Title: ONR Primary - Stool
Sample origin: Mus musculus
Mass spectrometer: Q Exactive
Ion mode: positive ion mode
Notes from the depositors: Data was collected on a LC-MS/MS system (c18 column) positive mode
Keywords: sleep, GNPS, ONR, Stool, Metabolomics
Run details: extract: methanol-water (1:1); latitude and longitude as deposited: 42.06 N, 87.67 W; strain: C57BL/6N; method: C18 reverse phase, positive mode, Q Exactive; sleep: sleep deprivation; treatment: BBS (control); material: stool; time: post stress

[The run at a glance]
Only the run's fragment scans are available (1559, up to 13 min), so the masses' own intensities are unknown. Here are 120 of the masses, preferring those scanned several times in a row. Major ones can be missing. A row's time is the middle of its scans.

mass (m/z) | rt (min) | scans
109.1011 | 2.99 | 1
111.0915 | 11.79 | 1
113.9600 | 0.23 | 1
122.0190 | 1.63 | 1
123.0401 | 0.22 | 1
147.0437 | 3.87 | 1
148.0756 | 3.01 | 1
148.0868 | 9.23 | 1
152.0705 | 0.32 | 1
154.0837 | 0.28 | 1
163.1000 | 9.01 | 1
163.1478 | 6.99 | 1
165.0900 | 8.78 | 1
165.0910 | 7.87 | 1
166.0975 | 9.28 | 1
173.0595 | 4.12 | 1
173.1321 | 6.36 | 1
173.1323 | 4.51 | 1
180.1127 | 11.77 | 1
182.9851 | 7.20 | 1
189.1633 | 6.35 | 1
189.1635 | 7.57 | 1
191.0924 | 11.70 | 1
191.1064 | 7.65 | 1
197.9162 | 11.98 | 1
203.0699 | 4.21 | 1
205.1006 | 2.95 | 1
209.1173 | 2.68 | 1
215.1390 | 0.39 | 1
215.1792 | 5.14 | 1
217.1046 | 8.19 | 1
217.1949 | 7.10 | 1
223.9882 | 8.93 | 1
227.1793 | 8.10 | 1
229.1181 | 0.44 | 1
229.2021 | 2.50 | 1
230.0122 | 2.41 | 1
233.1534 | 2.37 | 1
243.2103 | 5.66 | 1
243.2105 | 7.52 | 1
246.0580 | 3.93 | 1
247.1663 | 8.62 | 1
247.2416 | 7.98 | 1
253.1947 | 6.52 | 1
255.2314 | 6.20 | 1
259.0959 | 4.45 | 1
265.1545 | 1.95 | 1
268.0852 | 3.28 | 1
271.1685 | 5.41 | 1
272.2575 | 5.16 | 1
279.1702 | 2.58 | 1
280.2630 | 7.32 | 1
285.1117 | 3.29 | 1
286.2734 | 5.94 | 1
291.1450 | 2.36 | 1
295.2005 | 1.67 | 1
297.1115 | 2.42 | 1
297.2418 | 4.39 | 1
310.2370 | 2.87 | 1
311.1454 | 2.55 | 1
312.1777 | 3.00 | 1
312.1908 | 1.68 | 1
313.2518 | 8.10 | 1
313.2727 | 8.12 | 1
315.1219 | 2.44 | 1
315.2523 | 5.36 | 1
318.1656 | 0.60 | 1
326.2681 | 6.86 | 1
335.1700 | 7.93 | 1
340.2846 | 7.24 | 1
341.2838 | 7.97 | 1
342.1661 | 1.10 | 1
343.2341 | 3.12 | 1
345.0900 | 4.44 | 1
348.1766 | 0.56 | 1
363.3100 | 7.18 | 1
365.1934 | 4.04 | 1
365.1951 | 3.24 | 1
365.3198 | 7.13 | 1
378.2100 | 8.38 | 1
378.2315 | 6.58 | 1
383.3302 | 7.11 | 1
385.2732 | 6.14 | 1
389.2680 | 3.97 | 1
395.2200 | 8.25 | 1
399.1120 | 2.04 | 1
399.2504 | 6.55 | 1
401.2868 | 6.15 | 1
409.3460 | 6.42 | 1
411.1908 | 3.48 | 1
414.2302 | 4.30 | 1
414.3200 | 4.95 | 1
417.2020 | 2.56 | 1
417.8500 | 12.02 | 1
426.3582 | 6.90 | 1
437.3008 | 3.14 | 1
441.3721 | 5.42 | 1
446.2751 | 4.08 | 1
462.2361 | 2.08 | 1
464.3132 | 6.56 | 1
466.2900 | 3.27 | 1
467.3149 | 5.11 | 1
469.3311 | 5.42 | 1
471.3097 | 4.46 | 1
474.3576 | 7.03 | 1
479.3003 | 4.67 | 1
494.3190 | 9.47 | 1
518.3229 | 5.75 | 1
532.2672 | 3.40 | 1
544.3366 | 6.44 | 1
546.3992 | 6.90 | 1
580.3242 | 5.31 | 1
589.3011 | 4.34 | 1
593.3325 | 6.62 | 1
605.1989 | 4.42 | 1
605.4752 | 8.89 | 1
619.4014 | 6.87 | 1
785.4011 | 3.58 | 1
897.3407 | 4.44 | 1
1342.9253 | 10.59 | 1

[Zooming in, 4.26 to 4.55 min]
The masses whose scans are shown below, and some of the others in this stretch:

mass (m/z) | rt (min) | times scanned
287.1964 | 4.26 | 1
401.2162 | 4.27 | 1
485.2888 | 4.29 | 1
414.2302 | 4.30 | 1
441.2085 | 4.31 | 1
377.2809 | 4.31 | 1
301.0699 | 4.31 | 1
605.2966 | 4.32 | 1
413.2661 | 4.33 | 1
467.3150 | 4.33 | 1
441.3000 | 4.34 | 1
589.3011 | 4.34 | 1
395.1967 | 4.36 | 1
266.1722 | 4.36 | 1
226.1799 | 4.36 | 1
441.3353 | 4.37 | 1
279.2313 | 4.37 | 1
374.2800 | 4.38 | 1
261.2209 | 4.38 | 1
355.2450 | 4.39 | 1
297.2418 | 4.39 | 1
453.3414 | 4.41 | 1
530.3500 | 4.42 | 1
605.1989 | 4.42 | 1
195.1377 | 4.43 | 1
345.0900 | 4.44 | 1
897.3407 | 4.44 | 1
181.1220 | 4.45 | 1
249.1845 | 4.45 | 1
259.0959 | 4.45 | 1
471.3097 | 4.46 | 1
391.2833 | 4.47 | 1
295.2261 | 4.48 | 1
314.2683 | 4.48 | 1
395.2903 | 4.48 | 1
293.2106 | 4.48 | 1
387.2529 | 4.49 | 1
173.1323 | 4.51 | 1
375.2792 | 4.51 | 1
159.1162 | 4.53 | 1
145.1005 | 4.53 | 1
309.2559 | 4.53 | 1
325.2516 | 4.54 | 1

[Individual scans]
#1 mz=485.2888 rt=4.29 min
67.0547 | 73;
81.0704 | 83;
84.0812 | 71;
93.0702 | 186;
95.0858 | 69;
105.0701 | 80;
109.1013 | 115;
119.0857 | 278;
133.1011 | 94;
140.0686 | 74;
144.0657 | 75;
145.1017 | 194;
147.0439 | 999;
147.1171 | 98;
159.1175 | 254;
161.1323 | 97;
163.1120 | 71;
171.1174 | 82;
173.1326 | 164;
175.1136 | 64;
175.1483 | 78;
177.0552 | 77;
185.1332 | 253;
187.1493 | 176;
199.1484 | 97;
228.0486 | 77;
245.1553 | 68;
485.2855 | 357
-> Small ions: 173.1326 C13H17+, 171.1174 C13H15+, 163.1120 C11H15O+, 161.1323 C12H17+, 147.1171 C11H15+, 145.1017 C11H13+, 144.0657 C6H10NO3+, 133.1011 C10H13+, 119.0857 C9H11+, 109.1013 C8H13+, 105.0701 C8H9+, 95.0858 C7H11+, 93.0702 C7H9+, 84.0812 C5H10N+, 81.0704 C6H9+, 67.0547 C5H7+.

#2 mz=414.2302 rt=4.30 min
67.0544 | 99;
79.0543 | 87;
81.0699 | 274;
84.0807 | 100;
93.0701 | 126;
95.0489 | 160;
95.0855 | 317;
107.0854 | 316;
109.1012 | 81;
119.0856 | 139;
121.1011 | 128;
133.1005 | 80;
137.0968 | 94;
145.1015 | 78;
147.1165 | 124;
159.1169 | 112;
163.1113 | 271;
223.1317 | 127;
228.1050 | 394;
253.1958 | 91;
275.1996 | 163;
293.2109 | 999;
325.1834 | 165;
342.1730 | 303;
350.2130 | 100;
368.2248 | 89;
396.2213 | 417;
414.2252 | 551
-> Tentative formulas, best first: C21H36NO5S+ 0.90. The first would be C21H35NO5S as [M+H]+. If C21H36NO5S+: peaks explained: 396.2213 C21H34NO4S+, 368.2248 C20H34NO3S+, 350.2130 C20H32NO2S+, 342.1730 C17H28NO4S+, 325.1834 C18H29O3S+, 293.2109 C18H29O3+, 275.1996 C18H27O2+, 253.1958 C19H25+, 228.1050 C11H18NO2S+, 223.1317 C13H19O3+, 163.1113 C11H15O+, 159.1169 C12H15+, 147.1165 C11H15+, 145.1015 C11H13+, 137.0968 C9H13O+, 133.1005 C10H13+, 121.1011 C9H13+, 119.0856 C9H11+, 109.1012 C8H13+, 107.0854 C8H11+, 95.0855 C7H11+, 95.0489 C6H7O+, 93.0701 C7H9+, 84.0807 C5H10N+, 81.0699 C6H9+, 79.0543 C6H7+, 67.0544 C5H7+.

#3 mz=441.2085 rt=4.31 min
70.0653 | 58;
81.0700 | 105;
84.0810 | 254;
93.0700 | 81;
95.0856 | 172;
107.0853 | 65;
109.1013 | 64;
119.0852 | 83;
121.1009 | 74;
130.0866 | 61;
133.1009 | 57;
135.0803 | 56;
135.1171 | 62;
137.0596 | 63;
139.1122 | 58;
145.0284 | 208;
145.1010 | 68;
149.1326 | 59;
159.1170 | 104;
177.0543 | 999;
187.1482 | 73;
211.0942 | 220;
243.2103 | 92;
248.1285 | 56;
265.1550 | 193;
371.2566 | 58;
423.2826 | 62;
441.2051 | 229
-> Small ions: 159.1170 C12H15+, 149.1326 C11H17+, 145.1010 C11H13+, 139.1122 C9H15O+, 135.1171 C10H15+, 135.0803 C9H11O+, 133.1009 C10H13+, 130.0866 C6H12NO2+, 121.1009 C9H13+, 119.0852 C9H11+, 109.1013 C8H13+, 107.0853 C8H11+, 95.0856 C7H11+, 93.0700 C7H9+, 84.0810 C5H10N+, 81.0700 C6H9+, 70.0653 C4H8N+. Commonly read as 84.0810 (lysine or pipecolate immonium), though other structures fit.

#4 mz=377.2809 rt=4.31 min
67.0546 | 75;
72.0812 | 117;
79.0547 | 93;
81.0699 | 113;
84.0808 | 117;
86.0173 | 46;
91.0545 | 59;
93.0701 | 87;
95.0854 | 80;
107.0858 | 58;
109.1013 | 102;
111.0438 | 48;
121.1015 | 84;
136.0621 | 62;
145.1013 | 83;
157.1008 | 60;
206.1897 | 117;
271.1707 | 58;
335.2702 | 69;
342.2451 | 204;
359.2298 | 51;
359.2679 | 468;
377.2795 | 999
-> Tentative composition C22H37N2O3+.
Peak formulas, by exact mass: m/z 377.2795 precursor; m/z 359.2679 C22H35N2O2+ (loss of H2O); m/z 335.2702 C20H35N2O2+ (loss of C2H2O); m/z 206.1897 C14H24N+; m/z 157.1008 C12H13+; m/z 145.1013 C11H13+; m/z 136.0621 C7H8N2O+•; m/z 121.1015 C9H13+; m/z 111.0438 C6H7O2+; m/z 109.1013 C8H13+; m/z 107.0858 C8H11+; m/z 95.0854 C7H11+; m/z 93.0701 C7H9+; m/z 91.0545 C7H7+; m/z 84.0808 C5H10N+; m/z 81.0699 C6H9+; m/z 79.0547 C6H7+; m/z 72.0812 C4H10N+; m/z 67.0546 C5H7+

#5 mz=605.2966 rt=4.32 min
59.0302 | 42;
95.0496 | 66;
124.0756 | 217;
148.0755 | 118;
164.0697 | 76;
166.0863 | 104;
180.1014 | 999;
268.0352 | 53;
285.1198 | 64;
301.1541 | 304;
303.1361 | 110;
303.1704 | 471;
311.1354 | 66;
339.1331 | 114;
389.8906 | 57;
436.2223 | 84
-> Likely formula C33H40N4O7 ([M+H]+, ion C33H41N4O7+). Likely class: Tetrapyrroles and derivatives.
Peak formulas, by exact mass: m/z 436.2223 C25H30N3O4+; m/z 339.1331 C19H19N2O4+; m/z 311.1354 C13H19N4O5+; m/z 303.1704 C17H23N2O3+; m/z 303.1361 C19H17N3O+•; m/z 301.1541 C17H21N2O3+; m/z 285.1198 C11H17N4O5+; m/z 180.1014 C10H14NO2+; m/z 166.0863 C9H12NO2+; m/z 164.0697 C9H10NO2+; m/z 148.0755 C9H10NO+; m/z 124.0756 C7H10NO+; m/z 95.0496 C6H7O+

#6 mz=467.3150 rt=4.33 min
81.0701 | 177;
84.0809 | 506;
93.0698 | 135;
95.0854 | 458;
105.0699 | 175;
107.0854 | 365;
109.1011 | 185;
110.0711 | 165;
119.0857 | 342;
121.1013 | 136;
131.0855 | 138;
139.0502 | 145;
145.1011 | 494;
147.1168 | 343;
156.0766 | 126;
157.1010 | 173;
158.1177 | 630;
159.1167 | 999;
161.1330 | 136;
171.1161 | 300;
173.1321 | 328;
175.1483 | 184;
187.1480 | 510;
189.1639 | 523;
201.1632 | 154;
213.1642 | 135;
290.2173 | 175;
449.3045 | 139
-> Mass differences fit H2O to 449.3045. Small ions: 173.1321 C13H17+, 171.1161 C13H15+, 161.1330 C12H17+, 159.1167 C12H15+, 158.1177 C8H16NO2+, 157.1010 C12H13+, 156.0766 C6H10N3O2+, 147.1168 C11H15+, 145.1011 C11H13+, 139.0502 C6H7N2O2+, 131.0855 C10H11+, 121.1013 C9H13+, 119.0857 C9H11+, 110.0711 C5H8N3+, 109.1011 C8H13+, 107.0854 C8H11+, 105.0699 C8H9+, 95.0854 C7H11+, 93.0698 C7H9+, 84.0809 C5H10N+, 81.0701 C6H9+. Commonly read as 110.0711 (histidine immonium), 84.0809 (lysine or pipecolate immonium), though other structures fit.

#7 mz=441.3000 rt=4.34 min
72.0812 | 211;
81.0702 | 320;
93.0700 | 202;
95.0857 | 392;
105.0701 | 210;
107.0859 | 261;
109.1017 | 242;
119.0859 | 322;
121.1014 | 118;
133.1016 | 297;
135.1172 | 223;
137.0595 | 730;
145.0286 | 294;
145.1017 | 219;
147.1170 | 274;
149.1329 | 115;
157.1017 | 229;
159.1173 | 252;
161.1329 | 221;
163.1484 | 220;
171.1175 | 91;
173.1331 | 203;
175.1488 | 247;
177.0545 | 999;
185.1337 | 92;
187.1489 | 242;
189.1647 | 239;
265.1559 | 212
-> Tentative composition C28H41O4+.
Peak formulas, by exact mass: m/z 187.1489 C14H19+; m/z 177.0545 C10H9O3+; m/z 175.1488 C13H19+; m/z 173.1331 C13H17+; m/z 171.1175 C13H15+; m/z 163.1484 C12H19+; m/z 161.1329 C12H17+; m/z 159.1173 C12H15+; m/z 157.1017 C12H13+; m/z 149.1329 C11H17+; m/z 147.1170 C11H15+; m/z 145.1017 C11H13+; m/z 145.0286 C9H5O2+; m/z 137.0595 C8H9O2+; m/z 135.1172 C10H15+; m/z 133.1016 C10H13+; m/z 121.1014 C9H13+; m/z 119.0859 C9H11+; m/z 109.1017 C8H13+; m/z 107.0859 C8H11+; m/z 105.0701 C8H9+; m/z 95.0857 C7H11+; m/z 93.0700 C7H9+; m/z 81.0702 C6H9+

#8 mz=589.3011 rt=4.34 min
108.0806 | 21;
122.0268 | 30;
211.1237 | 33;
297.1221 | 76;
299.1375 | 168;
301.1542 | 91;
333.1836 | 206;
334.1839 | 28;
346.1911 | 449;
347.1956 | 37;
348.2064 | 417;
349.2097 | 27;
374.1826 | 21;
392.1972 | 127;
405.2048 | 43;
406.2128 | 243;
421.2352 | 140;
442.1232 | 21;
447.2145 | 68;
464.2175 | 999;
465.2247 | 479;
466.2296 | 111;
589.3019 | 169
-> Likely formula C33H40N4O6 ([M+H]+, ion C33H41N4O6+). Likely class: Tetrapyrroles and derivatives.
Ranked candidates for C33H40N4O6 [M+H]+: CC=C1C(=CC2=NC(=Cc3[nH]c(CC4NC(=O)C(CC)=C4C)c(C)c3CCC(=O)O)C(CCC(=O)O)=C2C)NC(=O)C1C (in silico): 0.10; none of these: 0.90
Peak formulas, by exact mass: m/z 589.3019 precursor; m/z 464.2175 C26H30N3O5+; m/z 406.2128 C24H28N3O3+; m/z 405.2048 C26H29O4+; m/z 392.1972 C23H26N3O3+; m/z 348.2064 C22H26N3O+; m/z 346.1911 C22H24N3O+; m/z 333.1836 C23H25O2+; m/z 301.1542 C17H21N2O3+; m/z 299.1375 C17H19N2O3+; m/z 297.1221 C17H17N2O3+

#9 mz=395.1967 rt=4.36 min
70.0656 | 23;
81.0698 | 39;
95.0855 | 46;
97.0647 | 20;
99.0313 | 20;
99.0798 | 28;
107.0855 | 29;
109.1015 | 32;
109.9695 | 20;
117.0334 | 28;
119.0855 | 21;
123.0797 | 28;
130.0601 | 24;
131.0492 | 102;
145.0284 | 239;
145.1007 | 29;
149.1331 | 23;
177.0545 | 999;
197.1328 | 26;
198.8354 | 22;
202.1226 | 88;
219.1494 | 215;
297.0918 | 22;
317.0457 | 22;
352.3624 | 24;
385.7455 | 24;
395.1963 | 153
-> Likely formula C23H26N2O4 ([M+H]+, ion C23H27N2O4+). Likely class: Cinnamic acids and derivatives.
Ranked candidates for C23H26N2O4 [M+H]+: COc1cc(C=CC(=O)N(CCCCN)C(=O)C=Cc2ccccc2)ccc1O (in silico): 0.09; COc1cc(C=CC(O)=NCCCCNC(=O)C=Cc2ccccc2)ccc1O (in silico): 0.05; none of these: 0.86
Peak formulas, by exact mass: m/z 395.1963 precursor; m/z 219.1494 C13H19N2O+; m/z 202.1226 C13H16NO+; m/z 177.0545 C10H9O3+; m/z 145.0284 C9H5O2+; m/z 131.0492 C9H7O+; m/z 95.0855 C7H11+

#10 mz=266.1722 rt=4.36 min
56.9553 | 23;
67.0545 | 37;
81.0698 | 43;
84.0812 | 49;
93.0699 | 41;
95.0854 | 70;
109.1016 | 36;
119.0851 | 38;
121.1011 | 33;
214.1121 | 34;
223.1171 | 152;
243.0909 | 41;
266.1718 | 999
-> Small ions: 109.1016 C8H13+, 95.0854 C7H11+, 84.0812 C5H10N+, 81.0698 C6H9+, 67.0545 C5H7+. Commonly read as 84.0812 (lysine or pipecolate immonium), though other structures fit.

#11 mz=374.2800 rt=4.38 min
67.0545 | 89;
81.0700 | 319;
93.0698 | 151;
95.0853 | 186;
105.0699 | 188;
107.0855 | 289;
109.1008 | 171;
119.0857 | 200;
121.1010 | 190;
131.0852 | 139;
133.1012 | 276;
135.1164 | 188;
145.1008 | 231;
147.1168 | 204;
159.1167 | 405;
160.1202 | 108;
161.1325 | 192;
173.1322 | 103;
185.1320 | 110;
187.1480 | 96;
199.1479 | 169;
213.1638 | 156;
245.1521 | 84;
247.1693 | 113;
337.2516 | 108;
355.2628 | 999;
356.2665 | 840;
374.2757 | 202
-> Small ions: 173.1322 C13H17+, 161.1325 C12H17+, 159.1167 C12H15+, 147.1168 C11H15+, 145.1008 C11H13+, 135.1164 C10H15+, 133.1012 C10H13+, 131.0852 C10H11+, 121.1010 C9H13+, 119.0857 C9H11+, 109.1008 C8H13+, 107.0855 C8H11+, 105.0699 C8H9+, 95.0853 C7H11+, 93.0698 C7H9+, 81.0700 C6H9+, 67.0545 C5H7+.

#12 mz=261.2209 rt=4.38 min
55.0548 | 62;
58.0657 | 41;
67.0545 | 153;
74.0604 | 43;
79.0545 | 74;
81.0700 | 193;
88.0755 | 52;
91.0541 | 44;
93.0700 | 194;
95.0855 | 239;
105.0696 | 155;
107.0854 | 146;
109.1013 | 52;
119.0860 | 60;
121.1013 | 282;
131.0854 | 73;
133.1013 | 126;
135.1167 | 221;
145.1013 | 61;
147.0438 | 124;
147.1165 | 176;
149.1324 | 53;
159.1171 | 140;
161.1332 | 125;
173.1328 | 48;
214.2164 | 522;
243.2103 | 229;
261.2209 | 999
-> The ion is C18H29O+.
Peak formulas, by exact mass: m/z 261.2209 precursor; m/z 243.2103 C18H27+ (loss of H2O); m/z 173.1328 C13H17+ (loss of C5H12O); m/z 161.1332 C12H17+; m/z 159.1171 C12H15+; m/z 149.1324 C11H17+; m/z 147.1165 C11H15+; m/z 145.1013 C11H13+; m/z 135.1167 C10H15+; m/z 133.1013 C10H13+; m/z 131.0854 C10H11+; m/z 121.1013 C9H13+; m/z 119.0860 C9H11+; m/z 109.1013 C8H13+; m/z 107.0854 C8H11+; m/z 105.0696 C8H9+; m/z 95.0855 C7H11+; m/z 93.0700 C7H9+; m/z 91.0541 C7H7+; m/z 81.0700 C6H9+; m/z 79.0545 C6H7+; m/z 67.0545 C5H7+; m/z 55.0548 C4H7+

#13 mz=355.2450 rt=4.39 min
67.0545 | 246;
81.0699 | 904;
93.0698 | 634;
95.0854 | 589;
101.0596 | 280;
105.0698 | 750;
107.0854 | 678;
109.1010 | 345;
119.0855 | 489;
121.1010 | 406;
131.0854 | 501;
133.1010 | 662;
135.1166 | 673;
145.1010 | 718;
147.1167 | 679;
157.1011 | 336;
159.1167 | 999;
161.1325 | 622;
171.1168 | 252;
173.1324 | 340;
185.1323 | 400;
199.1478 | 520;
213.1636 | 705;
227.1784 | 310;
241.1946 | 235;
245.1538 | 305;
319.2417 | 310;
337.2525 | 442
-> Tentative formulas, best first: C24H35S+ 0.09. Small ions: 173.1324 C13H17+, 171.1168 C13H15+, 161.1325 C12H17+, 159.1167 C12H15+, 157.1011 C12H13+, 147.1167 C11H15+, 145.1010 C11H13+, 135.1166 C10H15+, 133.1010 C10H13+, 131.0854 C10H11+, 121.1010 C9H13+, 119.0855 C9H11+, 109.1010 C8H13+, 107.0854 C8H11+, 105.0698 C8H9+, 101.0596 C5H9O2+, 95.0854 C7H11+, 93.0698 C7H9+, 81.0699 C6H9+, 67.0545 C5H7+.

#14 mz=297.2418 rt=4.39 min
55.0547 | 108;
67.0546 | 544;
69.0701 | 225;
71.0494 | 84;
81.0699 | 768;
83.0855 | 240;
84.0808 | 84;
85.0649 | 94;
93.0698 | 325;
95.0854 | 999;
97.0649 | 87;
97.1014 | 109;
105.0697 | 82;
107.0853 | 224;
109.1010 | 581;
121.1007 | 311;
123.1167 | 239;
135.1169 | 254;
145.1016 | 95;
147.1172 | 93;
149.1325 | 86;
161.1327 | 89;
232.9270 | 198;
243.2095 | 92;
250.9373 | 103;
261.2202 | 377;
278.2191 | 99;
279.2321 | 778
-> Tentatively the lipid FA 18:1;O2 (C18H34O4, [M+H-H2O]+).
Peak formulas, by exact mass: m/z 279.2321 C18H31O2+ (loss of H2O); m/z 261.2202 C18H29O+ (loss of 2 H2O); m/z 243.2095 C18H27+ (loss of 3 H2O); m/z 161.1327 C12H17+; m/z 149.1325 C11H17+; m/z 147.1172 C11H15+; m/z 145.1016 C11H13+; m/z 135.1169 C10H15+; m/z 123.1167 C9H15+; m/z 121.1007 C9H13+; m/z 109.1010 C8H13+; m/z 107.0853 C8H11+; m/z 105.0697 C8H9+; m/z 97.1014 C7H13+; m/z 97.0649 C6H9O+; m/z 95.0854 C7H11+; m/z 93.0698 C7H9+; m/z 85.0649 C5H9O+; m/z 83.0855 C6H11+; m/z 81.0699 C6H9+; m/z 71.0494 C4H7O+; m/z 69.0701 C5H9+; m/z 67.0546 C5H7+; m/z 55.0547 C4H7+

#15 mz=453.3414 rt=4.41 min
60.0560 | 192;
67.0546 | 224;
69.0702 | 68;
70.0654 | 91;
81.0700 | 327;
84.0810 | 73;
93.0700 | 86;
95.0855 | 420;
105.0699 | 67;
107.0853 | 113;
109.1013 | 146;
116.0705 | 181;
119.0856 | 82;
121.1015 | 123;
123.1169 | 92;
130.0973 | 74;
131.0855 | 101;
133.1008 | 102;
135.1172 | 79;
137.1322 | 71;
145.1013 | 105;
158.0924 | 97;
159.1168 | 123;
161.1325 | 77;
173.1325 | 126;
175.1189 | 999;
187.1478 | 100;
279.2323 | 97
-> Small ions: 173.1325 C13H17+, 161.1325 C12H17+, 159.1168 C12H15+, 158.0924 C6H12N3O2+, 145.1013 C11H13+, 137.1322 C10H17+, 135.1172 C10H15+, 133.1008 C10H13+, 131.0855 C10H11+, 130.0973 C5H12N3O+, 123.1169 C9H15+, 121.1015 C9H13+, 119.0856 C9H11+, 116.0705 C5H10NO2+, 109.1013 C8H13+, 107.0853 C8H11+, 105.0699 C8H9+, 95.0855 C7H11+, 93.0700 C7H9+, 84.0810 C5H10N+, 81.0700 C6H9+, 70.0654 C4H8N+, 69.0702 C5H9+, 67.0546 C5H7+.

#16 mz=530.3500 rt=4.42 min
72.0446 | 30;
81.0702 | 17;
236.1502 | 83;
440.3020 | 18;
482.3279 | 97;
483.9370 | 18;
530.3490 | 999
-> Small ions: 81.0702 C6H9+, 72.0446 C3H6NO+.

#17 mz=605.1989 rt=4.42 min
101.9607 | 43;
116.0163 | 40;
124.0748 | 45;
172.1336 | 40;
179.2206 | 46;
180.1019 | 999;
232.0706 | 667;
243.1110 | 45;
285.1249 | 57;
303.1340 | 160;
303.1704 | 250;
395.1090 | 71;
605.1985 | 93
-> Tentative composition C31H34NaO11+. This ion alone may not settle the call.
Peak formulas, by exact mass: m/z 605.1985 precursor; m/z 395.1090 C20H20NaO7+; m/z 303.1704 C20H24NaO+; m/z 303.1340 C19H20NaO2+; m/z 285.1249 C19H18NaO+; m/z 232.0706 C11H13NaO4+•

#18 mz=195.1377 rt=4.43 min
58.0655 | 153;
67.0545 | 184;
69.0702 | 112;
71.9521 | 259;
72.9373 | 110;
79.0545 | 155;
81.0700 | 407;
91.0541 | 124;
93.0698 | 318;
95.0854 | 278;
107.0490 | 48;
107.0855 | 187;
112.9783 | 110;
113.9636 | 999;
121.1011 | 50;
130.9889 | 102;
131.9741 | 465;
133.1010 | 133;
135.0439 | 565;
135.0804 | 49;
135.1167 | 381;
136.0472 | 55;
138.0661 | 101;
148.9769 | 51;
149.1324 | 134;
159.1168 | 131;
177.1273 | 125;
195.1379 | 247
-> The ion is C12H19O2+.

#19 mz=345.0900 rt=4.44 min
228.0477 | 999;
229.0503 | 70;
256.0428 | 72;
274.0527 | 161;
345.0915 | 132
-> Likely formula C17H16N2O4S ([M+H]+, ion C17H17N2O4S+). This scan alone may not settle the call.
Peak formulas, by exact mass: m/z 345.0915 precursor; m/z 274.0527 C14H12NO3S+ (loss of C3H5NO); m/z 256.0428 C14H10NO2S+ (loss of C3H7NO2); m/z 228.0477 C13H10NOS+

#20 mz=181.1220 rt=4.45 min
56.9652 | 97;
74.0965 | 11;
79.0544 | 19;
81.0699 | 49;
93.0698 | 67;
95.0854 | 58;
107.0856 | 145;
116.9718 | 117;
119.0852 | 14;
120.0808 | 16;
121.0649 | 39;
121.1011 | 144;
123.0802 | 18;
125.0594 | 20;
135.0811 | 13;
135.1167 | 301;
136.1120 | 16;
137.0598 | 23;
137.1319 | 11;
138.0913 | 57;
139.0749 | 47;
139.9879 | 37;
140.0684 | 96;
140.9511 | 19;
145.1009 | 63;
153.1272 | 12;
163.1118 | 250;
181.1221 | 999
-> Likely Dihydroactinidiolide, CC1(C)CCCC2(C)OC(=O)C=C12 (C11H16O2, [M+H]+).
Ranked candidates for C11H16O2 [M+H]+: Dihydroactinidiolide, CC1(C)CCCC2(C)OC(=O)C=C12: 0.86; none of these: 0.14
Peak formulas, by exact mass: m/z 181.1221 precursor; m/z 163.1118 C11H15O+ (loss of H2O); m/z 145.1009 C11H13+ (loss of 2 H2O); m/z 139.0749 C8H11O2+ (loss of C3H6); m/z 137.0598 C8H9O2+ (loss of C3H8); m/z 135.1167 C10H15+ (loss of CH2O2); m/z 135.0811 C9H11O+ (loss of C2H6O); m/z 125.0594 C7H9O2+ (loss of C4H8); m/z 123.0802 C8H11O+ (loss of C3H6O); m/z 121.1011 C9H13+ (loss of C2H4O2); m/z 121.0649 C8H9O+ (loss of C3H8O); m/z 119.0852 C9H11+ (loss of C2H6O2); m/z 107.0856 C8H11+ (loss of C3H6O2); m/z 95.0854 C7H11+ (loss of C4H6O2); m/z 93.0698 C7H9+ (loss of C4H8O2); m/z 81.0699 C6H9+; m/z 79.0544 C6H7+

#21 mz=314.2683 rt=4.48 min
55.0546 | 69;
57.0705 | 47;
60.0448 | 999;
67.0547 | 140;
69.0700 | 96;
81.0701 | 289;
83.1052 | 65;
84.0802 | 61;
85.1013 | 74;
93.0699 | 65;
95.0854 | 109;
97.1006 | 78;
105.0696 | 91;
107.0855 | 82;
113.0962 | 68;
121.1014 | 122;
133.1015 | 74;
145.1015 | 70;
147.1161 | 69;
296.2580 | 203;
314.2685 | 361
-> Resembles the [M+H]+ spectrum of 3-hydroxyhexadecanoyl glycine (CCCCCCCCCCCCCC(O)CC(=O)NCC(=O)O, m/z 330.2639); the precursor differs by -O. That gives C18H35NO3 ([M+H]+). Treat the relationship as a lead only.
Peak formulas, by exact mass: m/z 314.2685 precursor; m/z 296.2580 C18H34NO2+ (loss of H2O); m/z 121.1014 C9H13+; m/z 107.0855 C8H11+; m/z 97.1006 C7H13+; m/z 95.0854 C7H11+; m/z 93.0699 C7H9+; m/z 85.1013 C6H13+; m/z 81.0701 C6H9+; m/z 69.0700 C5H9+; m/z 67.0547 C5H7+; m/z 60.0448 C2H6NO+; m/z 57.0705 C4H9+; m/z 55.0546 C4H7+

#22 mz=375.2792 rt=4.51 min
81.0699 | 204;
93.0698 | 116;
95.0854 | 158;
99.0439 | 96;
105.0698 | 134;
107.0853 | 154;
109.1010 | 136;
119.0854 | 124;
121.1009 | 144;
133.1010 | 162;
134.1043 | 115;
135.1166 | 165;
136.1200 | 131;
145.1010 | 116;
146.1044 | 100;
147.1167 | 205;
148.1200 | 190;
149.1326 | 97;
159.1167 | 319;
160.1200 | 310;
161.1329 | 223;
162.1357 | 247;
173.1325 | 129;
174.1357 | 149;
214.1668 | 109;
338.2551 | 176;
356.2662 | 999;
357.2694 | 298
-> Small ions: 173.1325 C13H17+, 161.1329 C12H17+, 159.1167 C12H15+, 149.1326 C11H17+, 147.1167 C11H15+, 145.1010 C11H13+, 135.1166 C10H15+, 133.1010 C10H13+, 121.1009 C9H13+, 119.0854 C9H11+, 109.1010 C8H13+, 107.0853 C8H11+, 105.0698 C8H9+, 99.0439 C5H7O2+, 95.0854 C7H11+, 93.0698 C7H9+, 81.0699 C6H9+.

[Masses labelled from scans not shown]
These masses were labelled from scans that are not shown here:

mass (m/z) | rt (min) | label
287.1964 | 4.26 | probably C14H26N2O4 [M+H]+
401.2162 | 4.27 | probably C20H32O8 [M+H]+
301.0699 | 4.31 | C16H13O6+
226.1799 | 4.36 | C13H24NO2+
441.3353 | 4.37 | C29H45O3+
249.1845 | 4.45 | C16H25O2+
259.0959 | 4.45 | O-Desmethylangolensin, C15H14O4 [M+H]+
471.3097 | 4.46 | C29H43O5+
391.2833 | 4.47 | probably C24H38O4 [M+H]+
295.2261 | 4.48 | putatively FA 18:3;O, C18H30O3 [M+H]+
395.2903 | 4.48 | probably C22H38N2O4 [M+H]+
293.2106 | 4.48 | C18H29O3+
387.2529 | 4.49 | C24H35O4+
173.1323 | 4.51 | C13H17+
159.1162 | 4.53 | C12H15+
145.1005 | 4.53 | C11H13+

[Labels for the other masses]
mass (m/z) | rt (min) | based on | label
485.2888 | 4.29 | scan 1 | unknown
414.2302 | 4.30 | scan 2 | unknown
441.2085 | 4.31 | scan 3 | unknown
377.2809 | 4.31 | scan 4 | tentatively C22H37N2O3+
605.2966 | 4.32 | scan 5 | probably C33H40N4O7 [M+H]+
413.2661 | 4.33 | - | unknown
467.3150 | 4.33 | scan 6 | unknown
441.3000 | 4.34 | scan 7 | tentatively C28H41O4+
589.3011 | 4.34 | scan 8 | probably C33H40N4O6 [M+H]+
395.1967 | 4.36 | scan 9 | probably C23H26N2O4 [M+H]+
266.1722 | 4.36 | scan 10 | unknown
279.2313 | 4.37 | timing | probably [M+H-2H2O]+ of the molecule that gives 297.2418 (tentatively FA 18:1;O2)
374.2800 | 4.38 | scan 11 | unknown
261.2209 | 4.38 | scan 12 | C18H29O+
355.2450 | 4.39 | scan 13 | unknown
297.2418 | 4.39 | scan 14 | tentatively FA 18:1;O2, C18H34O4 [M+H-H2O]+
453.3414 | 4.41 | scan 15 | unknown
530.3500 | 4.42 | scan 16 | unknown
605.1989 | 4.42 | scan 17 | tentatively C31H34NaO11+
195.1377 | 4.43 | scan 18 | probably C12H19O2+
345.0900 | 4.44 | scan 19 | probably C17H16N2O4S [M+H]+
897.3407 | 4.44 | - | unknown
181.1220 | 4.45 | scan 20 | likely Dihydroactinidiolide, C11H16O2 [M+H]+
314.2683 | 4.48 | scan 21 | probably C18H35NO3 [M+H]+
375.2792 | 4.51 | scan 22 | unknown
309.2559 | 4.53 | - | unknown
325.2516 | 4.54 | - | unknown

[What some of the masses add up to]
- At 4.39 min, 2 masses probably come from one molecule, tentatively FA 18:1;O2 (C18H34O4): 297.2418 [M+H-H2O]+ and 279.2313 [M+H-2H2O]+.